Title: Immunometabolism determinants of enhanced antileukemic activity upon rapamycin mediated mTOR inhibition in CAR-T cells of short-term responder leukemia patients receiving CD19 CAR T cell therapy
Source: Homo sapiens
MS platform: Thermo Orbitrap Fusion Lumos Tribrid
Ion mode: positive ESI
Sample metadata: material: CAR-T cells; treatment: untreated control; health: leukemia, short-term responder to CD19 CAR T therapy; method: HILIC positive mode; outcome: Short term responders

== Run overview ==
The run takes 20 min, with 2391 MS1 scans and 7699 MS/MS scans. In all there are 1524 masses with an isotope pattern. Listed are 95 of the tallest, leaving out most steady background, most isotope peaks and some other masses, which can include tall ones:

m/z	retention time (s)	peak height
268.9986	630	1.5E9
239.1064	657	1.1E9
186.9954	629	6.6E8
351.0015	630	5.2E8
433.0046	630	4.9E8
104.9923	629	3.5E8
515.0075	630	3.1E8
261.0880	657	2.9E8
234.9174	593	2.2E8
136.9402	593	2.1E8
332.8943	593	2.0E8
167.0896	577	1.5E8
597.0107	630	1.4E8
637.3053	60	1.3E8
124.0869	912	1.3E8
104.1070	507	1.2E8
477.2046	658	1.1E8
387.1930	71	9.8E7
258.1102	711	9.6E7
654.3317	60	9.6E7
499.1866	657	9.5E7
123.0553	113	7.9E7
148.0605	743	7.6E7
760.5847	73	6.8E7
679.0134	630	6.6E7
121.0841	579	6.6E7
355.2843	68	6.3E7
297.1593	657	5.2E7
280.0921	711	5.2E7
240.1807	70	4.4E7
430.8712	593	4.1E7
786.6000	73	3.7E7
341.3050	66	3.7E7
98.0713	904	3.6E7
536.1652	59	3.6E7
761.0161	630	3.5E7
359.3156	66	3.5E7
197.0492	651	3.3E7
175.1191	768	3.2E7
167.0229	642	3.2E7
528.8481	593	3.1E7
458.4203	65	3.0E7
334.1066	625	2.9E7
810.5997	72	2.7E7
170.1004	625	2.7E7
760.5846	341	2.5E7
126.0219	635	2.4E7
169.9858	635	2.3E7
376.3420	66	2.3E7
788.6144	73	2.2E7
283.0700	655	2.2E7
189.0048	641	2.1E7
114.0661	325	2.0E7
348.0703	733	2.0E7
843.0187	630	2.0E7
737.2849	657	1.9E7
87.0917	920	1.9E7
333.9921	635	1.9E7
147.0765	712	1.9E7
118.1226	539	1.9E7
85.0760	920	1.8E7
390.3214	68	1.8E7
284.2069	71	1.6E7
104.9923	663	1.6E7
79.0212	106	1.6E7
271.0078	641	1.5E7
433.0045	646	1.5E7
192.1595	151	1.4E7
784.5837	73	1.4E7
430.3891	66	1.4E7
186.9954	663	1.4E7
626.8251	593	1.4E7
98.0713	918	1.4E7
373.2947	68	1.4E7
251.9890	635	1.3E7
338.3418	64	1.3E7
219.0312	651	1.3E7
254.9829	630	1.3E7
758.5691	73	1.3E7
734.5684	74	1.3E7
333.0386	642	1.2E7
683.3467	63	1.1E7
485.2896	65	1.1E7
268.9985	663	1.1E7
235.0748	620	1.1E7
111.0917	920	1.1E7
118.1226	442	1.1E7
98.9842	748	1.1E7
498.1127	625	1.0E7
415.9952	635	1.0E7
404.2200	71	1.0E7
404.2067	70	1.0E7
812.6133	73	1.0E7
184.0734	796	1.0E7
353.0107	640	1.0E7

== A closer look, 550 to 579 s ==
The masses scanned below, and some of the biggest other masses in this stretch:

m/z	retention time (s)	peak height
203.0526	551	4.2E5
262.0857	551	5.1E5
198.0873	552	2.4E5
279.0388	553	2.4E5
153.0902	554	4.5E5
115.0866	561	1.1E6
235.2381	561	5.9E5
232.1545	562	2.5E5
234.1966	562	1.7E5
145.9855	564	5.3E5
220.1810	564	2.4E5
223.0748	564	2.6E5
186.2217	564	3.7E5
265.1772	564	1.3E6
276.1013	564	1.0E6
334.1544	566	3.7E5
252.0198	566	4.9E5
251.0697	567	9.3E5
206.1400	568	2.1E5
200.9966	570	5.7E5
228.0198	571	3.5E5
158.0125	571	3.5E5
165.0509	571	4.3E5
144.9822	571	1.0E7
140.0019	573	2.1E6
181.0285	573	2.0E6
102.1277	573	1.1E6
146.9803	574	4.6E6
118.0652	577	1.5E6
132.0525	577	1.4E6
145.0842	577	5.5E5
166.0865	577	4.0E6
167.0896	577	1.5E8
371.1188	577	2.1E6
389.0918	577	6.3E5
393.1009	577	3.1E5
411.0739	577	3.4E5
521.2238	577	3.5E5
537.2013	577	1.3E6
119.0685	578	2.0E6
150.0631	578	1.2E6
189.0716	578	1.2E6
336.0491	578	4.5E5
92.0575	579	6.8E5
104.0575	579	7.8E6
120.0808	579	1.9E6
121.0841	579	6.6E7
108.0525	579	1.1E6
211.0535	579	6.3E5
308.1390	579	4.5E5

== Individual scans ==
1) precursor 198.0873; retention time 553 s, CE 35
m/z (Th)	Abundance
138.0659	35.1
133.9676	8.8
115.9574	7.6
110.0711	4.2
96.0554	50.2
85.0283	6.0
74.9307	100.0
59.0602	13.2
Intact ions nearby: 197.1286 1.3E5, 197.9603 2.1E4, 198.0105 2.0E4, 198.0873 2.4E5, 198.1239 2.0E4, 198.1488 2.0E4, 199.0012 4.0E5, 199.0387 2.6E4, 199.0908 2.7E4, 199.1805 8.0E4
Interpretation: Tentative composition C8H12N3O3+. The call may need more than this one scan. Some main peaks are unassigned, so the spectrum may be mixed.

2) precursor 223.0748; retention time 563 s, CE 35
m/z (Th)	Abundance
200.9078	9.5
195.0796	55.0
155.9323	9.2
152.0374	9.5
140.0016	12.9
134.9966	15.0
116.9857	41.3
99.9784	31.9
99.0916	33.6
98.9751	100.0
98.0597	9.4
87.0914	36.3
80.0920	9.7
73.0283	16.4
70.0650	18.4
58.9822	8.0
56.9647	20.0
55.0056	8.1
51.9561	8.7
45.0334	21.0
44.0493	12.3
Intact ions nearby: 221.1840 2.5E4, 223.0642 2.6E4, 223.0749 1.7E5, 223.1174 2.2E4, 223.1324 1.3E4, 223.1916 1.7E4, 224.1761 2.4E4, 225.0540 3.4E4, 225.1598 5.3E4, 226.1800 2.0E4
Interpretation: Likely 2-(4-formylpiperazin-1-yl)ethanesulfonic acid, O=CN1CCN(CCS(=O)(=O)O)CC1 (C7H14N2O4S, [M+H]+).
Assigned peaks:
  44.0493 C2H6N+
  45.0334 C2H5O+
  70.0650 C4H8N+
  73.0283 C3H5O2+
  87.0914 C4H11N2+
  98.0597 C5H8NO+
  98.9751 H3O4S+
  99.0916 C5H11N2+
  140.0016 C2H6NO4S+ loss of C5H9N
  152.0374 C4H10NO3S+ loss of C3H5NO
  195.0796 C6H15N2O3S+ loss of CO
Chance of each structure for C7H14N2O4S [M+H]+:
  2-(4-formylpiperazin-1-yl)ethanesulfonic acid, O=CN1CCN(CCS(=O)(=O)O)CC1: 72%
  none of these: 28%

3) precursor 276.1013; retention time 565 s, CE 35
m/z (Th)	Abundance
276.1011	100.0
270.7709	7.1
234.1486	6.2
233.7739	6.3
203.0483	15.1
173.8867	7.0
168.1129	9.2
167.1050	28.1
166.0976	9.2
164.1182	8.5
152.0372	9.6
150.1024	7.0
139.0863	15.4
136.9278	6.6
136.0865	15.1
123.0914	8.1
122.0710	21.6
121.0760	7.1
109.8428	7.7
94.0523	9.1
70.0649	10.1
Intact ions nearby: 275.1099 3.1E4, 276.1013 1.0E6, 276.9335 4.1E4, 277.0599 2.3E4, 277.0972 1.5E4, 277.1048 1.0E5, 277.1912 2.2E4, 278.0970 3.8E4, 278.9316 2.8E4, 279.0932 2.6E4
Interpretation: Formula candidates: C10H18N3O4S+ 0.87. If right, neutral C10H17N3O4S, [M+H]+. Assuming C10H18N3O4S+: assigned ions: 203.0483 C7H11N2O3S+, 168.1129 C8H14N3O+, 166.0976 C8H12N3O+, 164.1182 C9H14N3+, 152.0372 C4H10NO3S+, 150.1024 C8H12N3+, 139.0863 C7H11N2O+, 136.0865 C7H10N3+, 123.0914 C7H11N2+, 122.0710 C6H8N3+, 121.0760 C7H9N2+, 70.0649 C4H8N+.

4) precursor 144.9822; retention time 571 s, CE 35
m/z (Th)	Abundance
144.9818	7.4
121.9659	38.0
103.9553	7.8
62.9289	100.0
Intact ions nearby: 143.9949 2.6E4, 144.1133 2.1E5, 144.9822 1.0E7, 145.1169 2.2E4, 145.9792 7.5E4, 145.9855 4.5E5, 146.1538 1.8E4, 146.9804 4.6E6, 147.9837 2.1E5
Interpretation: Likely inorganic or metal-containing ion.

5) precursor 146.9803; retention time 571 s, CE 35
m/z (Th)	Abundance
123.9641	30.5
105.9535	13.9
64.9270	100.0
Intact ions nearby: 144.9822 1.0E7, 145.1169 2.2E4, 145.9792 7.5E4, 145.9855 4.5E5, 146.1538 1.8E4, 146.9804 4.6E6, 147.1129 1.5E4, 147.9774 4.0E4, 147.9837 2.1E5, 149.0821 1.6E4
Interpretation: Likely inorganic or metal-containing ion.

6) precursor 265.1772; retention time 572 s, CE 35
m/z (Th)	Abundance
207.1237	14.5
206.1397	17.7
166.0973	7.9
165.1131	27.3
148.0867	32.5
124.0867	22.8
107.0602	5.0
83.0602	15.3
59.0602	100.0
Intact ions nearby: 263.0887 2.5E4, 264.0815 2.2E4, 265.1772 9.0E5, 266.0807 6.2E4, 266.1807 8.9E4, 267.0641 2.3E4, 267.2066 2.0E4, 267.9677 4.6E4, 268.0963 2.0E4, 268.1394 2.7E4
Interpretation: Formula candidates: C12H21N6O+ 0.73. If right, neutral C12H20N6O, [M+H]+. Assuming C12H21N6O+: peaks explained: 207.1237 C10H15N4O+, 206.1397 C10H16N5+, 166.0973 C8H12N3O+, 165.1131 C8H13N4+, 148.0867 C8H10N3+, 124.0867 C6H10N3+, 107.0602 C6H7N2+, 83.0602 C4H7N2+, 59.0602 C2H7N2+.

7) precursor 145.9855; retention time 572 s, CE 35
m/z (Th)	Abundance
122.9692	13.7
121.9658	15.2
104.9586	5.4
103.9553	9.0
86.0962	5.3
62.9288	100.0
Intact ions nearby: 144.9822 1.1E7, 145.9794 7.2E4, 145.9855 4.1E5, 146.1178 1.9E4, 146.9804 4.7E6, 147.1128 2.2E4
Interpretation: Likely inorganic or metal-containing ion.

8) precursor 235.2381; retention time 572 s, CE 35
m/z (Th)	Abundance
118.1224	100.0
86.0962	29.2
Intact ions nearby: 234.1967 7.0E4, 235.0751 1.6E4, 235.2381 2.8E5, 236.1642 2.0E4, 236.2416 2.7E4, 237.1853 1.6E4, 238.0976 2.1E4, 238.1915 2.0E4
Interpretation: Tentative composition C12H31N2O2+.
Assigned peaks:
  86.0962 C5H12N+
  118.1224 C6H16NO+

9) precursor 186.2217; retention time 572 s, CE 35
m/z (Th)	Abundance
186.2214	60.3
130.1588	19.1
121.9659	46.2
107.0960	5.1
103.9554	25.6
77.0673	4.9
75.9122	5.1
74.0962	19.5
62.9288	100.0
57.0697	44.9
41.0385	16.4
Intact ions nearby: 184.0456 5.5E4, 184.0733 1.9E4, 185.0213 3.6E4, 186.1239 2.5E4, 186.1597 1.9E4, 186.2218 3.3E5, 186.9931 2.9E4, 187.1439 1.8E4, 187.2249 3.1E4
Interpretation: Composition C12H28N+; not identified further. Some main peaks are unassigned, so the spectrum may be mixed.

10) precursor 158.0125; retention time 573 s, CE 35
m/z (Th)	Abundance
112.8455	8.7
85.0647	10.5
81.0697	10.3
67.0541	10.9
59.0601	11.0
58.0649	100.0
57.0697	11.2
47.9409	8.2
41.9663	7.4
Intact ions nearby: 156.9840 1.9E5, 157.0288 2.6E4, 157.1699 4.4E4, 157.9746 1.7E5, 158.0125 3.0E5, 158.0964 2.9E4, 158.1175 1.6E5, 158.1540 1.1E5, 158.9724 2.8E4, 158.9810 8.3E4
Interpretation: No confident match or formula. The spectrum may be mixed.

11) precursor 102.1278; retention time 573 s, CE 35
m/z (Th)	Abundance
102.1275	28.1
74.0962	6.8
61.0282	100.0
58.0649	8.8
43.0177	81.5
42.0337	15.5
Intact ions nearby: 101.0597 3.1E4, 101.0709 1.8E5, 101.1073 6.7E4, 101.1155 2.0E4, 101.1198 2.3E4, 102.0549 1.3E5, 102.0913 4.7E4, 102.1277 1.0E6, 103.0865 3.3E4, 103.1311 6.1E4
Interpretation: Composition C6H16N+; not identified further. Some main peaks are unassigned, so the spectrum may be mixed.

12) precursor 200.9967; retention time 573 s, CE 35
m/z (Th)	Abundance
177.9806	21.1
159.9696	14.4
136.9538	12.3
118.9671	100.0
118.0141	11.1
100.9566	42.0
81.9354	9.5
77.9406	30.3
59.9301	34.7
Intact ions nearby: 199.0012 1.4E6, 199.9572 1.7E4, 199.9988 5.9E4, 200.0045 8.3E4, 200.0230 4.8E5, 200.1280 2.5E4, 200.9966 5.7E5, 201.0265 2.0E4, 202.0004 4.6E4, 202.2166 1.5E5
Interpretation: Likely inorganic or metal-containing ion.

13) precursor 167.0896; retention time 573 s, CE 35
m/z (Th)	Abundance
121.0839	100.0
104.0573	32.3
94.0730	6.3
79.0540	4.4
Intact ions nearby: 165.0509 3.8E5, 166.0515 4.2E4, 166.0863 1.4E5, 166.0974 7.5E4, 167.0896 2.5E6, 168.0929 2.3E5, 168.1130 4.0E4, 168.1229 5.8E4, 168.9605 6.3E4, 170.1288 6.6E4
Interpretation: Composition C9H12NO2+; not identified further. What was isolated is the M+1 isotope of that ion.

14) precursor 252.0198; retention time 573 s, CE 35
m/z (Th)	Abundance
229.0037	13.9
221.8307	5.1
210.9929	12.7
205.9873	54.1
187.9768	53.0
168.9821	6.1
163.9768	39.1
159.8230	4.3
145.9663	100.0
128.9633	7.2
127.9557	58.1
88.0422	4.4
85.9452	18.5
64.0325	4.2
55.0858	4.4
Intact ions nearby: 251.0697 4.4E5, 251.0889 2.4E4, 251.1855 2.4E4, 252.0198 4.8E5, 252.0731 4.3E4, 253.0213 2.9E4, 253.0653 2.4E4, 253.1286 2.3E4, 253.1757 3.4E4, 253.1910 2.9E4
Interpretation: Likely inorganic or metal-containing ion.

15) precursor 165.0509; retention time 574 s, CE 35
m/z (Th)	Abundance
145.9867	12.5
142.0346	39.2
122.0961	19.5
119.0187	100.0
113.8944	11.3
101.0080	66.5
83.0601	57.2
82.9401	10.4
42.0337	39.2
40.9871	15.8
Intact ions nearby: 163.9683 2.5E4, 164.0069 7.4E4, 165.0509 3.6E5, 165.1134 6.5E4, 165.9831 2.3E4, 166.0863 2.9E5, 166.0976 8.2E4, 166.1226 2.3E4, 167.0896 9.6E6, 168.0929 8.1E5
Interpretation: Unassigned.

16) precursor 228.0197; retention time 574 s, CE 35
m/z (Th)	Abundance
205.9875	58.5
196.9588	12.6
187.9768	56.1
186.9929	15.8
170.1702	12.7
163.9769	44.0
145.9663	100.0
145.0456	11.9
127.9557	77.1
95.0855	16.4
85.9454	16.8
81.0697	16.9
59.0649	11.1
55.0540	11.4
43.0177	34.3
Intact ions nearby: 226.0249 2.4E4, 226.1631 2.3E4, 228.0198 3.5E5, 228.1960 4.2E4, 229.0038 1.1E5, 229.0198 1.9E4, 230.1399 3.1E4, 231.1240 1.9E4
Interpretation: No annotation.

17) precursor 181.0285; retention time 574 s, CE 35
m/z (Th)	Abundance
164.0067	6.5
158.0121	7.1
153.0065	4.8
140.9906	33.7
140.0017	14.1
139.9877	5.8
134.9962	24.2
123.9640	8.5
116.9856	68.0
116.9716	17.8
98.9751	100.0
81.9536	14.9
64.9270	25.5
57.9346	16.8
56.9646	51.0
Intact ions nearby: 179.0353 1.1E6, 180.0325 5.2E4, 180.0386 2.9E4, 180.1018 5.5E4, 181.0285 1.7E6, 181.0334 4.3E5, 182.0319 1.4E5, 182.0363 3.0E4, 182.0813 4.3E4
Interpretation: Likely inorganic or metal-containing ion.

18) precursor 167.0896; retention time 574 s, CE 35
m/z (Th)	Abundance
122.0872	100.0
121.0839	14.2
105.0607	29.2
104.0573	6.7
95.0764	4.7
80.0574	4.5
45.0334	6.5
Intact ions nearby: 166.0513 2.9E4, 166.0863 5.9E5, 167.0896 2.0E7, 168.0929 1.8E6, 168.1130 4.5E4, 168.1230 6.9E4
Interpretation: Composition C9H12NO2+; not identified further. What was isolated is the M+1 isotope of that ion.

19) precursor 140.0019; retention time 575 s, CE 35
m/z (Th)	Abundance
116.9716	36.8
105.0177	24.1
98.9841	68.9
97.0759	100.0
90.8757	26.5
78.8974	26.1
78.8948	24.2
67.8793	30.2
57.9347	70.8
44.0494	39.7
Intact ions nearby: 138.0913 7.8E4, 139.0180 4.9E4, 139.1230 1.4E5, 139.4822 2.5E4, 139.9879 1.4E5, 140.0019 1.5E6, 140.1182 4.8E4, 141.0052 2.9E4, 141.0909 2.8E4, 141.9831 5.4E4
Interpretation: Likely inorganic or metal-containing ion.

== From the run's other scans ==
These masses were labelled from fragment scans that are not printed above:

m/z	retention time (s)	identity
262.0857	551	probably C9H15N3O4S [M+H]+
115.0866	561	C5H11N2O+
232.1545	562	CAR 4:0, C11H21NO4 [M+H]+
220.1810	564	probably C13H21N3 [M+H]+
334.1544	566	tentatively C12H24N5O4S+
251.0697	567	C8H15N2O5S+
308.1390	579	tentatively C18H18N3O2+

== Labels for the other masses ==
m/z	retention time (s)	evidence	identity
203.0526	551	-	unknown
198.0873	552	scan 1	tentatively C8H12N3O3+ (the spectrum may be mixed)
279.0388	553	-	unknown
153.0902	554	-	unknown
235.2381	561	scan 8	tentatively C12H31N2O2+
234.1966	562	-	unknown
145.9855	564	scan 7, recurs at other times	probably an inorganic or metal-containing ion (perhaps background, or a peak's tail)
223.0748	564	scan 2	likely 2-(4-formylpiperazin-1-yl)ethanesulfonic acid, C7H14N2O4S [M+H]+
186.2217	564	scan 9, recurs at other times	probably C12H28N+ (the spectrum may be mixed) (perhaps background, or a peak's tail)
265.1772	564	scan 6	unknown
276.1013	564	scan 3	unknown
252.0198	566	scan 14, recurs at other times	probably an inorganic or metal-containing ion (perhaps background, or a peak's tail)
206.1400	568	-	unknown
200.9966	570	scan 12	probably an inorganic or metal-containing ion
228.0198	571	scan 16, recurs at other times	unknown (perhaps background, or a peak's tail)
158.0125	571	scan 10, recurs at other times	unknown (perhaps background, or a peak's tail)
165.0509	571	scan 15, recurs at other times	unknown (perhaps background, or a peak's tail)
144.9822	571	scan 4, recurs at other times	probably an inorganic or metal-containing ion (perhaps background, or a peak's tail)
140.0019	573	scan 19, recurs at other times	probably an inorganic or metal-containing ion (perhaps background, or a peak's tail)
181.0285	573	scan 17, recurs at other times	probably an inorganic or metal-containing ion (perhaps background, or a peak's tail)
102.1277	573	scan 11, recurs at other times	probably C6H16N+ (the spectrum may be mixed) (perhaps background, or a peak's tail)
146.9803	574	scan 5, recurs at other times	probably an inorganic or metal-containing ion (perhaps background, or a peak's tail)
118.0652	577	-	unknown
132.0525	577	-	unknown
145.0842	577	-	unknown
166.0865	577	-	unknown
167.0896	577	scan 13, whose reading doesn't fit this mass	unknown
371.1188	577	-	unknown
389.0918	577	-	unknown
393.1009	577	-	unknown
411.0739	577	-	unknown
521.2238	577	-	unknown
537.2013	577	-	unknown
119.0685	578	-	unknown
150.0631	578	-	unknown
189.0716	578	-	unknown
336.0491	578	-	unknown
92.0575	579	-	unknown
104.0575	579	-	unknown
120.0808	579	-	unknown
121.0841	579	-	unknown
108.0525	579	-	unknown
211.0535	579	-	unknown